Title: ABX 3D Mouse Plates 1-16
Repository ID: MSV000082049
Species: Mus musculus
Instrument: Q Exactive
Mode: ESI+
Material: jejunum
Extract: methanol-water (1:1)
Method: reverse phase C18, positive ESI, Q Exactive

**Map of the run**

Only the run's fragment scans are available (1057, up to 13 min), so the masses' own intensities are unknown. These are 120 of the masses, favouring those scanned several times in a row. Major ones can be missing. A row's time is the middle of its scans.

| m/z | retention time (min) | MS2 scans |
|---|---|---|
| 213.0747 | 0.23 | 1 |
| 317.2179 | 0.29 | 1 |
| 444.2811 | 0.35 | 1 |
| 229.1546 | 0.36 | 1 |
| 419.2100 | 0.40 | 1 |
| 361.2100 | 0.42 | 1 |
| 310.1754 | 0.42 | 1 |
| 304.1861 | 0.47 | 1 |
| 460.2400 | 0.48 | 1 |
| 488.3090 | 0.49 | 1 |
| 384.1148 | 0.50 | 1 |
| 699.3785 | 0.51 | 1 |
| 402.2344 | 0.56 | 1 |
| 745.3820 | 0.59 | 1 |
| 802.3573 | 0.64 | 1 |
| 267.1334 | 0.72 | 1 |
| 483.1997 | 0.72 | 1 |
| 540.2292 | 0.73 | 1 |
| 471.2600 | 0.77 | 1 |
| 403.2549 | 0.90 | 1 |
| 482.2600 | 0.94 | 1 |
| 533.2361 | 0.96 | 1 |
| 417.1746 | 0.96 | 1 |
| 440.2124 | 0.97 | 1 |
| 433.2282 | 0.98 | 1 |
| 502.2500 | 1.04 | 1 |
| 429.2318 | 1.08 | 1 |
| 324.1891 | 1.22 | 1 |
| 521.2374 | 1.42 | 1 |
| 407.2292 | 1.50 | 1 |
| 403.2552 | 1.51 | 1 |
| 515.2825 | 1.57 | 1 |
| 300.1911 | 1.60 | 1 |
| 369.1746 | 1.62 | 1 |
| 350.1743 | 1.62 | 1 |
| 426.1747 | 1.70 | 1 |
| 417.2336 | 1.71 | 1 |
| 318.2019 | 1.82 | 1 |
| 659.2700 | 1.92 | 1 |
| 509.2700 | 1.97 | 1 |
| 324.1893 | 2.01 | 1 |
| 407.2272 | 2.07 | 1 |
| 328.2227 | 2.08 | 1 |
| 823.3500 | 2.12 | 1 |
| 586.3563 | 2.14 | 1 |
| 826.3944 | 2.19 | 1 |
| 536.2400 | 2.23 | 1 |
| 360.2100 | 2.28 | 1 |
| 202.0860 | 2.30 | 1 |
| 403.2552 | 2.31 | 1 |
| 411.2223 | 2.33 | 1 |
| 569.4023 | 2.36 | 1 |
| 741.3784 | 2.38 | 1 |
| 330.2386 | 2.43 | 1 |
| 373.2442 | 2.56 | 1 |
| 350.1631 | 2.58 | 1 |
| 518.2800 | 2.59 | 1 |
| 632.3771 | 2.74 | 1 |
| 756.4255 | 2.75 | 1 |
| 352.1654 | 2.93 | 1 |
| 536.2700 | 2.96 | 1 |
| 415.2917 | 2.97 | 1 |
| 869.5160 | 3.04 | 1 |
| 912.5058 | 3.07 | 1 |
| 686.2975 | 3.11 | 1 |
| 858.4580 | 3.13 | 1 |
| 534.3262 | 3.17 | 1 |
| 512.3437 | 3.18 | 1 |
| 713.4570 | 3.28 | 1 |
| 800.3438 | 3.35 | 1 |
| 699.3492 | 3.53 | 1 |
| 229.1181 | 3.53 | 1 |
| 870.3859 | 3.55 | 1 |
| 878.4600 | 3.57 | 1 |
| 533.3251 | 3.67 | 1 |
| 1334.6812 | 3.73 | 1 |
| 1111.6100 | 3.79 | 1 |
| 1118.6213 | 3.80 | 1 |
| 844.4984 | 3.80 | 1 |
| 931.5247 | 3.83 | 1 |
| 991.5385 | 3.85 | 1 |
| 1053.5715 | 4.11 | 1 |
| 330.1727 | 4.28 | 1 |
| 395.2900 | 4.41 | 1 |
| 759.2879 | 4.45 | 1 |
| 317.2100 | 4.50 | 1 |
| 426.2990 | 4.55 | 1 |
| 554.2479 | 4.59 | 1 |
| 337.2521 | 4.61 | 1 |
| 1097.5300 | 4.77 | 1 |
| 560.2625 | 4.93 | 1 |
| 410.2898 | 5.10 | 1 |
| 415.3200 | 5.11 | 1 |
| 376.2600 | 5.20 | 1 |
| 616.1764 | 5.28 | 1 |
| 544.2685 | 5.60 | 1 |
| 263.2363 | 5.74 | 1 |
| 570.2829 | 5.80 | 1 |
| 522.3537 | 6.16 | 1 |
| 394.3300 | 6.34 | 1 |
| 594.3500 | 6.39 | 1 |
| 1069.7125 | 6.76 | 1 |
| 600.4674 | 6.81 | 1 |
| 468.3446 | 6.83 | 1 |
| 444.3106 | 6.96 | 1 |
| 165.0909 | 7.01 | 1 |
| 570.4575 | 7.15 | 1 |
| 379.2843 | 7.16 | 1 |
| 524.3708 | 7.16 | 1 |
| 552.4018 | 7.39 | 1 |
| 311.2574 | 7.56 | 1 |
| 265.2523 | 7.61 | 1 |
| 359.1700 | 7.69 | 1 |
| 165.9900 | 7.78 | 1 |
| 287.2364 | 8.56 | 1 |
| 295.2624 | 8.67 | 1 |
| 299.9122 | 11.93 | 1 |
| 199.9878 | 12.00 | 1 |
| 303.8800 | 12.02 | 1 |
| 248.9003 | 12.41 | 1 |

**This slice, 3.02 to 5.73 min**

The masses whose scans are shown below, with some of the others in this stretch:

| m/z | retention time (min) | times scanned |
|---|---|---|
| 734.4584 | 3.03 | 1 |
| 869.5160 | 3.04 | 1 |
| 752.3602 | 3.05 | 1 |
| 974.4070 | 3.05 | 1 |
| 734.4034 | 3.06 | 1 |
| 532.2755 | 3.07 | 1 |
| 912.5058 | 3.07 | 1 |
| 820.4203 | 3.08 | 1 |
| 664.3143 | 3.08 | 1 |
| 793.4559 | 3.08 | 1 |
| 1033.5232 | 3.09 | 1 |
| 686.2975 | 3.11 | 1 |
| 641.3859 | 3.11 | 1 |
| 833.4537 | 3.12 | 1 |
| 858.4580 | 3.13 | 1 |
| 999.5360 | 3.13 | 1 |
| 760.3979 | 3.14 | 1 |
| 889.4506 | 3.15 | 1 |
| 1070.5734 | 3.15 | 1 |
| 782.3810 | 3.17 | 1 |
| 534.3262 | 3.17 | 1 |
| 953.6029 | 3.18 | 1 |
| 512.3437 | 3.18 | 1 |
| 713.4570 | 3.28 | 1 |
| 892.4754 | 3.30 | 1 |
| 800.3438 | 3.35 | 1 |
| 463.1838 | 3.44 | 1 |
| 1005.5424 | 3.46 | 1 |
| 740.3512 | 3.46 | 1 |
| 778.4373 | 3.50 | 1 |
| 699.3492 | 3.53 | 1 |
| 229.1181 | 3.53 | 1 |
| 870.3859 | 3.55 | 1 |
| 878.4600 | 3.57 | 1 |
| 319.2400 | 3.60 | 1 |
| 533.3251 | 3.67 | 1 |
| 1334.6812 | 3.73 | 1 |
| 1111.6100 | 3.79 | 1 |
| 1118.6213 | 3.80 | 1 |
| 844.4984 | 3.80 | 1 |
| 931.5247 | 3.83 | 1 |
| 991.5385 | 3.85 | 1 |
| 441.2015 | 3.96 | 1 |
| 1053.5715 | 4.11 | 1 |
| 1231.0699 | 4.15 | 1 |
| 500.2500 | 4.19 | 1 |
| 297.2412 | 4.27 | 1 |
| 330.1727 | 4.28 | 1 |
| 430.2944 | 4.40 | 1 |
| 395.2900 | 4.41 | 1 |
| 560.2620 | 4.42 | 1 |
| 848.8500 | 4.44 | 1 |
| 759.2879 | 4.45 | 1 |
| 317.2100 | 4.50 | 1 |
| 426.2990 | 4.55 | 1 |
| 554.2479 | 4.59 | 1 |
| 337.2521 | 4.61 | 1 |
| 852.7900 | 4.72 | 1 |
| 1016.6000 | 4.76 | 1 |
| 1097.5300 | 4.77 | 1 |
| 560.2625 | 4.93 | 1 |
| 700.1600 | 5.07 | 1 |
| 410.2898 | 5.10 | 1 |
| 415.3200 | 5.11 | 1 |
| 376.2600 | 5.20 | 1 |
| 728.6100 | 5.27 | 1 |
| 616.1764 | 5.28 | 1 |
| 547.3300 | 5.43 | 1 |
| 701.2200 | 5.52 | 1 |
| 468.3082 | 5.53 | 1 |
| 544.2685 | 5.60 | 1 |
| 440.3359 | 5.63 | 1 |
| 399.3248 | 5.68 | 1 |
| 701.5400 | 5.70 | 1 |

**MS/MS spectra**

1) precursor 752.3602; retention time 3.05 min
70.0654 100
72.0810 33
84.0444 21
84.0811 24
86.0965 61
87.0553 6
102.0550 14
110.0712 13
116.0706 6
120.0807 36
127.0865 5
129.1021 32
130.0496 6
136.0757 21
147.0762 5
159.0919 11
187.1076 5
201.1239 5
Best ion formula, uncertain: C37H50N7O10+. This ion alone may not settle the call.
Assigned peaks:
  70.0654: C4H8N+
  72.0810: C4H10N+
  84.0444: C4H6NO+
  84.0811: C5H10N+
  86.0965: C5H12N+
  87.0553: C3H7N2O+
  102.0550: C4H8NO2+
  110.0712: C5H8N3+
  116.0706: C5H10NO2+
  120.0807: C8H10N+
  127.0865: C6H11N2O+
  130.0496: C5H8NO3+
  136.0757: C8H10NO+
  147.0762: C5H11N2O3+
  159.0919: C10H11N2+
  187.1076: C8H15N2O3+
  201.1239: C9H17N2O3+

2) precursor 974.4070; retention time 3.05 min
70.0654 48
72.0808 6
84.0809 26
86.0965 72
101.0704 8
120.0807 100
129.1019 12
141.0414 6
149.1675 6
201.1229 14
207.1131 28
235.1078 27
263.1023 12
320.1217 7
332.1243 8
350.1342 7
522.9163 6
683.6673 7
Ion C43H60N9O17+, likely [M+H]+ of C43H59N9O17; structure open. Likely class: Polypeptides.
Assigned peaks:
  70.0654: C4H8N+
  72.0808: C4H10N+
  84.0809: C5H10N+
  86.0965: C5H12N+
  101.0704: C4H9N2O+
  120.0807: C8H10N+
  141.0414: C4H5N4O2+
  201.1229: C9H17N2O3+
  207.1131: C11H15N2O2+
  235.1078: C12H15N2O3+
  263.1023: C13H15N2O4+
  320.1217: C11H14N9O3+
  350.1342: C16H20N3O6+

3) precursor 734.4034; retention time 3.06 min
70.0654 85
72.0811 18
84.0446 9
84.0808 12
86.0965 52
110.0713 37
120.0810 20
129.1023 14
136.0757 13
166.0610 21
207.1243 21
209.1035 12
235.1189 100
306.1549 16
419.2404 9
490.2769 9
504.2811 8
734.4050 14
Best ion formula, uncertain: C33H57N7NaO10+. This ion alone may not settle the call.
Assigned peaks:
  70.0654: C4H8N+
  72.0811: C4H10N+
  84.0446: C4H6NO+
  84.0808: C5H10N+
  86.0965: C5H12N+
  110.0713: C5H8N3+
  120.0810: C8H10N+
  136.0757: C8H10NO+
  166.0610: C7H8N3O2+
  207.1243: C10H15N4O+
  209.1035: C9H13N4O2+
  235.1189: C11H15N4O2+
  734.4050: C33H57N7NaO10+ precursor

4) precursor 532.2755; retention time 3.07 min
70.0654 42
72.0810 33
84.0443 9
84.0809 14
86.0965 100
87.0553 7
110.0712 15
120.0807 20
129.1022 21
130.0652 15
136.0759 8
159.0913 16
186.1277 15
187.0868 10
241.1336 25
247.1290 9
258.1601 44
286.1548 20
Best ion formula, uncertain: C26H38N5O7+.
Assigned peaks:
  70.0654: C4H8N+
  72.0810: C4H10N+
  84.0443: C4H6NO+
  84.0809: C5H10N+
  86.0965: C5H12N+
  87.0553: C3H7N2O+
  110.0712: C5H8N3+
  120.0807: C8H10N+
  130.0652: C9H8N+
  136.0759: C8H10NO+
  159.0913: C10H11N2+
  186.1277: C13H16N+
  187.0868: C11H11N2O+
  241.1336: C15H17N2O+
  247.1290: C10H19N2O5+
  258.1601: C15H20N3O+
  286.1548: C16H20N3O2+

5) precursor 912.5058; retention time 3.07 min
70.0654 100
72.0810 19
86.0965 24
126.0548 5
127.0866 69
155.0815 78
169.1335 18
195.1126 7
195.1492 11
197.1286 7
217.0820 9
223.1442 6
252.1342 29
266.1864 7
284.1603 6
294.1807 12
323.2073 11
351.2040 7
Small ions: 169.1335 C9H17N2O+, 155.0815 C7H11N2O2+, 127.0866 C6H11N2O+, 126.0548 C6H8NO2+, 86.0965 C5H12N+, 72.0810 C4H10N+, 70.0654 C4H8N+. Often a marker: 86.0965 (leucine or isoleucine immonium), 70.0654 (proline immonium); isomers are possible. Formula: undetermined. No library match.

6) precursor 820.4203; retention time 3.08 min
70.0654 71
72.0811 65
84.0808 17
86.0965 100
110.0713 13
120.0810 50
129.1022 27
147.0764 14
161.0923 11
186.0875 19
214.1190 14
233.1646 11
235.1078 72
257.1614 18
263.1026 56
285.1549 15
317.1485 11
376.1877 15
Small ions: 161.0923 C6H13N2O3+, 147.0764 C5H11N2O3+, 120.0810 C8H10N+, 110.0713 C5H8N3+, 86.0965 C5H12N+, 84.0808 C5H10N+, 72.0811 C4H10N+, 70.0654 C4H8N+. Often a marker: 120.0810 (phenylalanine immonium), 86.0965 (leucine or isoleucine immonium), 84.0808 (lysine or pipecolate immonium); isomers are possible. Formula: undetermined. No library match.

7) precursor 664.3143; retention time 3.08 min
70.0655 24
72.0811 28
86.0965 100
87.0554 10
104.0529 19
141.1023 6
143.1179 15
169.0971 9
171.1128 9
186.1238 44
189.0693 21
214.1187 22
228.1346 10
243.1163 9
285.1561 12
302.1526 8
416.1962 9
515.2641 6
Ion C27H50N7O8S2+, likely [M+H]+ of C27H49N7O8S2; structure open. Likely class: Carboxylic acids and derivatives.
Possible structures for C27H49N7O8S2 [M+H]+ (probability):
  CCC(C)C(NC(=O)CNC(=O)C(N)CCSC)C(=O)NC(CC(N)=O)C(=O)NC(C(=O)NC(CCSC)C(=O)O)C(C)C (in silico) 12%
  none of these 88%
Assigned peaks:
  70.0655: C4H8N+
  72.0811: C4H10N+
  86.0965: C5H12N+
  87.0554: C3H7N2O+
  104.0529: C4H10NS+
  141.1023: C7H13N2O+
  143.1179: C7H15N2O+
  169.0971: C8H13N2O2+
  171.1128: C8H15N2O2+
  186.1238: C8H16N3O2+
  214.1187: C9H16N3O3+
  228.1346: C10H18N3O3+
  285.1561: C12H21N4O4+
  416.1962: C17H30N5O5S+

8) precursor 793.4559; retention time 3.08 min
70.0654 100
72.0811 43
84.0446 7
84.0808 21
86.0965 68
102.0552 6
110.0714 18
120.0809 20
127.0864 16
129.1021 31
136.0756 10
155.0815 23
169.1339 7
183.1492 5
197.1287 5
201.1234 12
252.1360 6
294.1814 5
Small ions: 169.1339 C9H17N2O+, 155.0815 C7H11N2O2+, 136.0756 C8H10NO+, 127.0864 C6H11N2O+, 120.0809 C8H10N+, 110.0714 C5H8N3+, 102.0552 C4H8NO2+, 86.0965 C5H12N+, 84.0808 C5H10N+, 84.0446 C4H6NO+, 72.0811 C4H10N+, 70.0654 C4H8N+. Often a marker: 120.0809 (phenylalanine immonium), 110.0714 (histidine immonium), 86.0965 (leucine or isoleucine immonium); isomers are possible. Formula: undetermined. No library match.

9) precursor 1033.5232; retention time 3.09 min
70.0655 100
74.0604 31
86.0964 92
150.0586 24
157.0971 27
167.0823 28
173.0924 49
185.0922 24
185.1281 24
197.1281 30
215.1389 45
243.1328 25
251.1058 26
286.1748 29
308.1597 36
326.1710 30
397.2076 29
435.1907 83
Small ions: 173.0924 C7H13N2O3+, 157.0971 C7H13N2O2+, 86.0964 C5H12N+, 74.0604 C3H8NO+, 70.0655 C4H8N+. Often a marker: 86.0964 (leucine or isoleucine immonium), 70.0655 (proline immonium); isomers are possible. Formula: undetermined. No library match.

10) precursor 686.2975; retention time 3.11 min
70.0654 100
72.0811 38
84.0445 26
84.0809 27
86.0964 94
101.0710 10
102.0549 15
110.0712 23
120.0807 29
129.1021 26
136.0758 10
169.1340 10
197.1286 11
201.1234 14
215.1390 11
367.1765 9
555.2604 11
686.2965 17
Elutes with scan 7, and together they fit one molecule, C27H49N7O8S2, as [M+H]+ there and [M+Na]+ here. Going by this scan only: Small ions: 169.1340 C9H17N2O+, 136.0758 C8H10NO+, 120.0807 C8H10N+, 110.0712 C5H8N3+, 102.0549 C4H8NO2+, 101.0710 C4H9N2O+, 86.0964 C5H12N+, 84.0809 C5H10N+, 84.0445 C4H6NO+, 72.0811 C4H10N+, 70.0654 C4H8N+. Often a marker: 120.0807 (phenylalanine immonium), 110.0712 (histidine immonium), 86.0964 (leucine or isoleucine immonium); isomers are possible. Tentative formulas, best first: C27H48N3O17+, score 0.27. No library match.

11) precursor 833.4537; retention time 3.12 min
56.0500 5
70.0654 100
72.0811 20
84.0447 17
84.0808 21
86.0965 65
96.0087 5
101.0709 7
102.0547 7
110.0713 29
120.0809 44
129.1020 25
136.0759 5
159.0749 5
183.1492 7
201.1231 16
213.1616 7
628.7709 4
Small ions: 120.0809 C8H10N+, 110.0713 C5H8N3+, 102.0547 C4H8NO2+, 101.0709 C4H9N2O+, 86.0965 C5H12N+, 84.0808 C5H10N+, 84.0447 C4H6NO+, 72.0811 C4H10N+, 70.0654 C4H8N+. Often a marker: 120.0809 (phenylalanine immonium), 110.0713 (histidine immonium), 86.0965 (leucine or isoleucine immonium); isomers are possible. Formula: undetermined. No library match.

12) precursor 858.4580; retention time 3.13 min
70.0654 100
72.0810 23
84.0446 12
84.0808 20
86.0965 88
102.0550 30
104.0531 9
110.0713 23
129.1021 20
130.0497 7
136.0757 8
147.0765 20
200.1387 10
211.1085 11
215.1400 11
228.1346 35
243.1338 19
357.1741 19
Small ions: 147.0765 C5H11N2O3+, 136.0757 C8H10NO+, 130.0497 C5H8NO3+, 110.0713 C5H8N3+, 102.0550 C4H8NO2+, 86.0965 C5H12N+, 84.0808 C5H10N+, 84.0446 C4H6NO+, 72.0810 C4H10N+, 70.0654 C4H8N+. Often a marker: 110.0713 (histidine immonium), 86.0965 (leucine or isoleucine immonium), 84.0808 (lysine or pipecolate immonium); isomers are possible. Formula: undetermined. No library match.

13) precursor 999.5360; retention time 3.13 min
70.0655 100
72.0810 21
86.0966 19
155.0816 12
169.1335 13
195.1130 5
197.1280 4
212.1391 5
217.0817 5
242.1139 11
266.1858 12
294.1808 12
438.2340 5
Small ions: 169.1335 C9H17N2O+, 155.0816 C7H11N2O2+, 86.0966 C5H12N+, 72.0810 C4H10N+, 70.0655 C4H8N+. Often a marker: 86.0966 (leucine or isoleucine immonium), 70.0655 (proline immonium); isomers are possible. Formula: undetermined. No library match.

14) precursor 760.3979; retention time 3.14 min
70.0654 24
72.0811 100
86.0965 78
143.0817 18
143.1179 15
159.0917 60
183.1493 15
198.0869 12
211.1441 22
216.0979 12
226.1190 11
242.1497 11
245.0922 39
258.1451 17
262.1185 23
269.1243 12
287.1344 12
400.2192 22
Ion C35H54N9O10+, likely [M+H]+ of C35H53N9O10; structure open. Likely class: Polypeptides.
Assigned peaks:
  70.0654: C4H8N+
  72.0811: C4H10N+
  86.0965: C5H12N+
  143.0817: C6H11N2O2+
  143.1179: C7H15N2O+
  159.0917: C10H11N2+
  183.1493: C10H19N2O+
  198.0869: C8H12N3O3+
  211.1441: C11H19N2O2+
  216.0979: C8H14N3O4+
  226.1190: C10H16N3O3+
  242.1497: C11H20N3O3+
  245.0922: C13H13N2O3+
  258.1451: C11H20N3O4+
  262.1185: C13H16N3O3+
  269.1243: C11H17N4O4+

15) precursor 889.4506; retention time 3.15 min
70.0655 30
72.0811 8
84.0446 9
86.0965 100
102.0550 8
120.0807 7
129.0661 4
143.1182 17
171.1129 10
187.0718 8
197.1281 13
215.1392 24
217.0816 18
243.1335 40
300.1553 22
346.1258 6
Best ion formula, uncertain: C38H65N8O16+.
Assigned peaks:
  70.0655: C4H8N+
  72.0811: C4H10N+
  84.0446: C4H6NO+
  86.0965: C5H12N+
  102.0550: C4H8NO2+
  120.0807: C8H10N+
  129.0661: C5H9N2O2+
  143.1182: C7H15N2O+
  171.1129: C8H15N2O2+
  197.1281: C10H17N2O2+
  215.1392: C10H19N2O3+
  217.0816: C8H13N2O5+
  243.1335: C11H19N2O4+
  300.1553: C13H22N3O5+

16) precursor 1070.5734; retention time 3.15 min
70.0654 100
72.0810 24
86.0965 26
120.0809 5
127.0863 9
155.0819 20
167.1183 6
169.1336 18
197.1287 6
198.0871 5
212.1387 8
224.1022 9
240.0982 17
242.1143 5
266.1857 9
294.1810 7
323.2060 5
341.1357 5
Small ions: 169.1336 C9H17N2O+, 167.1183 C9H15N2O+, 155.0819 C7H11N2O2+, 127.0863 C6H11N2O+, 120.0809 C8H10N+, 86.0965 C5H12N+, 72.0810 C4H10N+, 70.0654 C4H8N+. Often a marker: 86.0965 (leucine or isoleucine immonium), 70.0654 (proline immonium); isomers are possible. Formula: undetermined. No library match.

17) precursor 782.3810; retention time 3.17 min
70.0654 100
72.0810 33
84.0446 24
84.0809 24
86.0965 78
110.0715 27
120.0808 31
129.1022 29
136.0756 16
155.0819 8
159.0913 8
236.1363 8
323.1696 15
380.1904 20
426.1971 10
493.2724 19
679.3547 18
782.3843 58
Elutes with scan 14, and the two masses fit one molecule, C35H53N9O10, as [M+H]+ there and [M+Na]+ here. That would make the ion C35H53N9NaO10+.
Assigned peaks:
  70.0654: C4H8N+
  72.0810: C4H10N+
  84.0446: C4H6NO+
  84.0809: C5H10N+
  86.0965: C5H12N+
  110.0715: C5H8N3+
  120.0808: C8H10N+
  136.0756: C8H10NO+
  155.0819: C7H11N2O2+
  159.0913: C10H11N2+
  782.3843: C35H53N9NaO10+ precursor

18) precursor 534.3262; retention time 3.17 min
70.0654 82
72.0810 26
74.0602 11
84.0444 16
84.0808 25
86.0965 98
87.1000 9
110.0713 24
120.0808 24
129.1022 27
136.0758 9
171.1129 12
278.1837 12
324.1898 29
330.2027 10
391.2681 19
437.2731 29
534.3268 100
Ion C25H45N5NaO6+, likely [M+Na]+ of C25H45N5O6; structure open. This ion alone may not settle the call.
Assigned peaks:
  70.0654: C4H8N+
  72.0810: C4H10N+
  74.0602: C3H8NO+
  84.0444: C4H6NO+
  84.0808: C5H10N+
  86.0965: C5H12N+
  110.0713: C5H8N3+
  120.0808: C8H10N+
  136.0758: C8H10NO+
  171.1129: C8H15N2O2+
  278.1837: C13H25N3NaO2+
  324.1898: C14H27N3NaO4+
  391.2681: C19H36N4NaO3+
  437.2731: C20H38N4NaO5+ loss of C5H7NO
  534.3268: C25H45N5NaO6+ precursor

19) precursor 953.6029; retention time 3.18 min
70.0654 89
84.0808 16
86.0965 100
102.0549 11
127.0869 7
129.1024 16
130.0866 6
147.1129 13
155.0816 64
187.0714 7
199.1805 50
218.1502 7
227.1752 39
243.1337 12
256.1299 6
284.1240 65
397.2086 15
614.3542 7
Ion C45H81N10O12+, likely [M+H]+ of C45H80N10O12; structure open.
Assigned peaks:
  70.0654: C4H8N+
  84.0808: C5H10N+
  86.0965: C5H12N+
  102.0549: C4H8NO2+
  127.0869: C6H11N2O+
  130.0866: C6H12NO2+
  147.1129: C6H15N2O2+
  155.0816: C7H11N2O2+
  187.0714: C7H11N2O4+
  199.1805: C11H23N2O+
  218.1502: C9H20N3O3+
  227.1752: C12H23N2O2+
  243.1337: C11H19N2O4+
  284.1240: C12H18N3O5+

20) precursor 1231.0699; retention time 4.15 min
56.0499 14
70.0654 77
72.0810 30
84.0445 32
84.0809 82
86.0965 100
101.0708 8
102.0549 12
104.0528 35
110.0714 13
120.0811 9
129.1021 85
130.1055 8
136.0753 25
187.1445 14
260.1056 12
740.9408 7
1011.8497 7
Small ions: 120.0811 C8H10N+, 110.0714 C5H8N3+, 102.0549 C4H8NO2+, 101.0708 C4H9N2O+, 86.0965 C5H12N+, 84.0809 C5H10N+, 84.0445 C4H6NO+, 72.0810 C4H10N+, 70.0654 C4H8N+, 56.0499 C3H6N+. Often a marker: 86.0965 (leucine or isoleucine immonium), 84.0809 (lysine or pipecolate immonium), 84.0445 (glutamate or glutamine fragment); isomers are possible. Formula: undetermined. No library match.

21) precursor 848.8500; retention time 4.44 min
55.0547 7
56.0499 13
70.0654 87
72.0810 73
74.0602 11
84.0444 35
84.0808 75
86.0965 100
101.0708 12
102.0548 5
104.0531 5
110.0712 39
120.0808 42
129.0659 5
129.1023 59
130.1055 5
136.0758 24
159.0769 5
Small ions: 136.0758 C8H10NO+, 120.0808 C8H10N+, 110.0712 C5H8N3+, 102.0548 C4H8NO2+, 101.0708 C4H9N2O+, 86.0965 C5H12N+, 84.0808 C5H10N+, 84.0444 C4H6NO+, 74.0602 C3H8NO+, 72.0810 C4H10N+, 70.0654 C4H8N+, 56.0499 C3H6N+, 55.0547 C4H7+. Often a marker: 136.0758 (tyrosine immonium), 120.0808 (phenylalanine immonium), 110.0712 (histidine immonium); isomers are possible. Formula: undetermined. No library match.

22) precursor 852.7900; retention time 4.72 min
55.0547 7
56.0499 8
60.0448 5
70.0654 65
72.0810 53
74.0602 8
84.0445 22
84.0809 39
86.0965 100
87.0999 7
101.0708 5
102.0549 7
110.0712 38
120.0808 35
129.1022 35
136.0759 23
Small ions: 136.0759 C8H10NO+, 120.0808 C8H10N+, 110.0712 C5H8N3+, 102.0549 C4H8NO2+, 101.0708 C4H9N2O+, 86.0965 C5H12N+, 84.0809 C5H10N+, 84.0445 C4H6NO+, 74.0602 C3H8NO+, 72.0810 C4H10N+, 70.0654 C4H8N+, 60.0448 C2H6NO+, 56.0499 C3H6N+, 55.0547 C4H7+. Often a marker: 136.0759 (tyrosine immonium), 120.0808 (phenylalanine immonium), 110.0712 (histidine immonium); isomers are possible. Formula: undetermined. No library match.

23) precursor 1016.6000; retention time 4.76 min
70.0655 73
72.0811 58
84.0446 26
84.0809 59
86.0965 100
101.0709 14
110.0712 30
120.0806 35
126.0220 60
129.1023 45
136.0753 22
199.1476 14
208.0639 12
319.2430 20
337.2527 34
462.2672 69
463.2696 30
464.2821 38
Small ions: 136.0753 C8H10NO+, 120.0806 C8H10N+, 110.0712 C5H8N3+, 101.0709 C4H9N2O+, 86.0965 C5H12N+, 84.0809 C5H10N+, 84.0446 C4H6NO+, 72.0811 C4H10N+, 70.0655 C4H8N+. Often a marker: 136.0753 (tyrosine immonium), 120.0806 (phenylalanine immonium), 110.0712 (histidine immonium); isomers are possible. Formula: undetermined. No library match.

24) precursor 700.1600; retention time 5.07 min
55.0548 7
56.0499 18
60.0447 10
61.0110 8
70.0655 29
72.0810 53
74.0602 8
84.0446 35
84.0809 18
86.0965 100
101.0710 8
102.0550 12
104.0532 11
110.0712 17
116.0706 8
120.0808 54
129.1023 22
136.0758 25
Small ions: 136.0758 C8H10NO+, 120.0808 C8H10N+, 116.0706 C5H10NO2+, 110.0712 C5H8N3+, 102.0550 C4H8NO2+, 101.0710 C4H9N2O+, 86.0965 C5H12N+, 84.0809 C5H10N+, 84.0446 C4H6NO+, 74.0602 C3H8NO+, 72.0810 C4H10N+, 70.0655 C4H8N+, 60.0447 C2H6NO+, 56.0499 C3H6N+, 55.0548 C4H7+. Often a marker: 136.0758 (tyrosine immonium), 120.0808 (phenylalanine immonium), 110.0712 (histidine immonium); isomers are possible. Tentative formulas, best first: C23H34N5O18S+, score 0.26. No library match.

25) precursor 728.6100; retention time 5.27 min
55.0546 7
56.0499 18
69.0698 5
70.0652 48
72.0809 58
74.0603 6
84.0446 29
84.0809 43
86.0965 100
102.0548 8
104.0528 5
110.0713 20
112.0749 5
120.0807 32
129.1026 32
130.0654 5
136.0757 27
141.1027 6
Small ions: 141.1027 C7H13N2O+, 136.0757 C8H10NO+, 130.0654 C9H8N+, 120.0807 C8H10N+, 110.0713 C5H8N3+, 102.0548 C4H8NO2+, 86.0965 C5H12N+, 84.0809 C5H10N+, 84.0446 C4H6NO+, 74.0603 C3H8NO+, 72.0809 C4H10N+, 70.0652 C4H8N+, 69.0698 C5H9+, 56.0499 C3H6N+, 55.0546 C4H7+. Often a marker: 136.0757 (tyrosine immonium), 120.0807 (phenylalanine immonium), 110.0713 (histidine immonium); isomers are possible. Formula: undetermined. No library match.

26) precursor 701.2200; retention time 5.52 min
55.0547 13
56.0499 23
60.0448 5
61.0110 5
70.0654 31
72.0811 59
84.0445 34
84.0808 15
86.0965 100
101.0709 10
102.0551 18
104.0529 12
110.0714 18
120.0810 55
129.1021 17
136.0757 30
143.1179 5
Small ions: 136.0757 C8H10NO+, 120.0810 C8H10N+, 110.0714 C5H8N3+, 102.0551 C4H8NO2+, 101.0709 C4H9N2O+, 86.0965 C5H12N+, 84.0808 C5H10N+, 84.0445 C4H6NO+, 72.0811 C4H10N+, 70.0654 C4H8N+, 56.0499 C3H6N+, 55.0547 C4H7+. Often a marker: 136.0757 (tyrosine immonium), 120.0810 (phenylalanine immonium), 110.0714 (histidine immonium); isomers are possible. Tentative formulas, best first: C21H41N4O22+, score 0.13. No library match.

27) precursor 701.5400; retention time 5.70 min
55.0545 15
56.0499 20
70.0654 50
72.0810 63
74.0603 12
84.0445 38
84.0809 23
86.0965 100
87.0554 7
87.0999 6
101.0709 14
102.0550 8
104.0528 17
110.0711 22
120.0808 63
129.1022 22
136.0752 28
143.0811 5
Small ions: 143.0811 C6H11N2O2+, 120.0808 C8H10N+, 110.0711 C5H8N3+, 102.0550 C4H8NO2+, 101.0709 C4H9N2O+, 87.0554 C3H7N2O+, 86.0965 C5H12N+, 84.0809 C5H10N+, 84.0445 C4H6NO+, 74.0603 C3H8NO+, 72.0810 C4H10N+, 70.0654 C4H8N+, 56.0499 C3H6N+, 55.0545 C4H7+. Often a marker: 120.0808 (phenylalanine immonium), 110.0711 (histidine immonium), 86.0965 (leucine or isoleucine immonium); isomers are possible. Formula: undetermined. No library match.

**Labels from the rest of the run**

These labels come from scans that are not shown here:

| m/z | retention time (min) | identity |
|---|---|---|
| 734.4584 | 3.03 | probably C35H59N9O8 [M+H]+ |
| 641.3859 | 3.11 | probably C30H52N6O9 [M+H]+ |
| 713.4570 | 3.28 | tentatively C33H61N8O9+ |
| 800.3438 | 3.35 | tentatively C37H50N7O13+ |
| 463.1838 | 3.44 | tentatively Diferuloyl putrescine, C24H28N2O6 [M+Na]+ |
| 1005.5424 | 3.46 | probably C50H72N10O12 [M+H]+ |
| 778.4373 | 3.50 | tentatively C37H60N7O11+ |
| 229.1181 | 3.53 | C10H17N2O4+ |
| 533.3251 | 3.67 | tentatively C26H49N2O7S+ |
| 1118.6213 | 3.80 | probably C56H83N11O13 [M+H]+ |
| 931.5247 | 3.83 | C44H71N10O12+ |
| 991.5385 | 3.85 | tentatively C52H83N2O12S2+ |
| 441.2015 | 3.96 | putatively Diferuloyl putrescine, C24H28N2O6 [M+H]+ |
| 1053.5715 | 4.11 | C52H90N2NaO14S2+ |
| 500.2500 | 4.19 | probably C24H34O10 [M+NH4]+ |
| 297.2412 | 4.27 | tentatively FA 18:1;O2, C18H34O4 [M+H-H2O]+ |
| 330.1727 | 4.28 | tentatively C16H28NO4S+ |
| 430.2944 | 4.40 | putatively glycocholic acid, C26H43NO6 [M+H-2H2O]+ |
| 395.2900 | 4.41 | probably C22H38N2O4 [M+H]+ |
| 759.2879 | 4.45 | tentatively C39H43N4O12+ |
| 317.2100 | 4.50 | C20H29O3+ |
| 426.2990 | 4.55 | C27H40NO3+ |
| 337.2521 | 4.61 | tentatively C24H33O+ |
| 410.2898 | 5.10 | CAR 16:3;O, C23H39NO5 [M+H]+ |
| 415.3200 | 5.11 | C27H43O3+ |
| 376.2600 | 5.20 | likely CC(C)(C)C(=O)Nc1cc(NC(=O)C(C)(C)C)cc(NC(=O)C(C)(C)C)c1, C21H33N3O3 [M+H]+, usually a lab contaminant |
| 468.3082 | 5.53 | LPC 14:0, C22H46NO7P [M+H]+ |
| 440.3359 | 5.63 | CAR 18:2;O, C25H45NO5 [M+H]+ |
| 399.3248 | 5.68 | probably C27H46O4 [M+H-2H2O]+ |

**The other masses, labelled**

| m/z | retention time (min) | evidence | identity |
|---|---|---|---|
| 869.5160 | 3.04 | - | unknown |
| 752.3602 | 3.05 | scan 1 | tentatively C37H50N7O10+ |
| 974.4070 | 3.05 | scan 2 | probably C43H59N9O17 [M+H]+ |
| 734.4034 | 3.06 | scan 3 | tentatively C33H57N7NaO10+ |
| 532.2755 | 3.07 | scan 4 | tentatively C26H38N5O7+ |
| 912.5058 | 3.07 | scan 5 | unknown |
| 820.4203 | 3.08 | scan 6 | unknown |
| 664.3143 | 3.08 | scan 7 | probably C27H49N7O8S2 [M+H]+ |
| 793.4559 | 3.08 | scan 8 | unknown |
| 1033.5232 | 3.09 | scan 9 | unknown |
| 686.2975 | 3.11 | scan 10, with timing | probably [M+Na]+ of the molecule that gives 664.3143 (C27H49N7O8S2) |
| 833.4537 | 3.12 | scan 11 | unknown |
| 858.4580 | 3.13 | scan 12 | unknown |
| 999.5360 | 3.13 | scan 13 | unknown |
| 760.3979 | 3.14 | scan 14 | probably C35H53N9O10 [M+H]+ |
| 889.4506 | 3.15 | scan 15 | tentatively C38H65N8O16+ |
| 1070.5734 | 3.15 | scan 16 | unknown |
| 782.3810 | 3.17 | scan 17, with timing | probably [M+Na]+ of the molecule that gives 760.3979 (C35H53N9O10) |
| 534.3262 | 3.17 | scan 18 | probably C25H45N5O6 [M+Na]+ |
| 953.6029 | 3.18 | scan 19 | probably C45H80N10O12 [M+H]+ |
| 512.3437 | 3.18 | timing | probably [M+H]+ of the molecule that gives 534.3262 (C25H45N5O6) |
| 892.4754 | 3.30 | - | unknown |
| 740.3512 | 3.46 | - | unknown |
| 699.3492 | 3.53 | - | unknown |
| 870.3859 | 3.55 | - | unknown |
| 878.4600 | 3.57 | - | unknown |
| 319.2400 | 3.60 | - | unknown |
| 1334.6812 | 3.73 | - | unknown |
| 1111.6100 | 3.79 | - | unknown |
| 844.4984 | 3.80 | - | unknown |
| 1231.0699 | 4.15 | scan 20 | unknown |
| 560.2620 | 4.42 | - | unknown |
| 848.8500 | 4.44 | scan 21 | unknown |
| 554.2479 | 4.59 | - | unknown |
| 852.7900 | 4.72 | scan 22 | unknown |
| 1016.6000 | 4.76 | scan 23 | unknown |
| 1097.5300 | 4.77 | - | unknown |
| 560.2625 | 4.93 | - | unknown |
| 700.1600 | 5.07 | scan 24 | unknown |
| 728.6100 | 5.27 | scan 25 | unknown |
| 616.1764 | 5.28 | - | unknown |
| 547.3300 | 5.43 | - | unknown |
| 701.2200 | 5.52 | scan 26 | unknown |
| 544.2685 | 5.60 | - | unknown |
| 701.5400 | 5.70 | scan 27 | unknown |

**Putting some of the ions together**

- At 3.08 min, 2 masses probably come from one molecule, C27H49N7O8S2: 664.3143 [M+H]+ and 686.2975 [M+Na]+.
- At 3.14 min, 2 masses probably come from one molecule, C35H53N9O10: 760.3979 [M+H]+ and 782.3810 [M+Na]+.
- At 3.17 min, 2 masses probably come from one molecule, C25H45N5O6: 534.3262 [M+Na]+ and 512.3437 [M+H]+.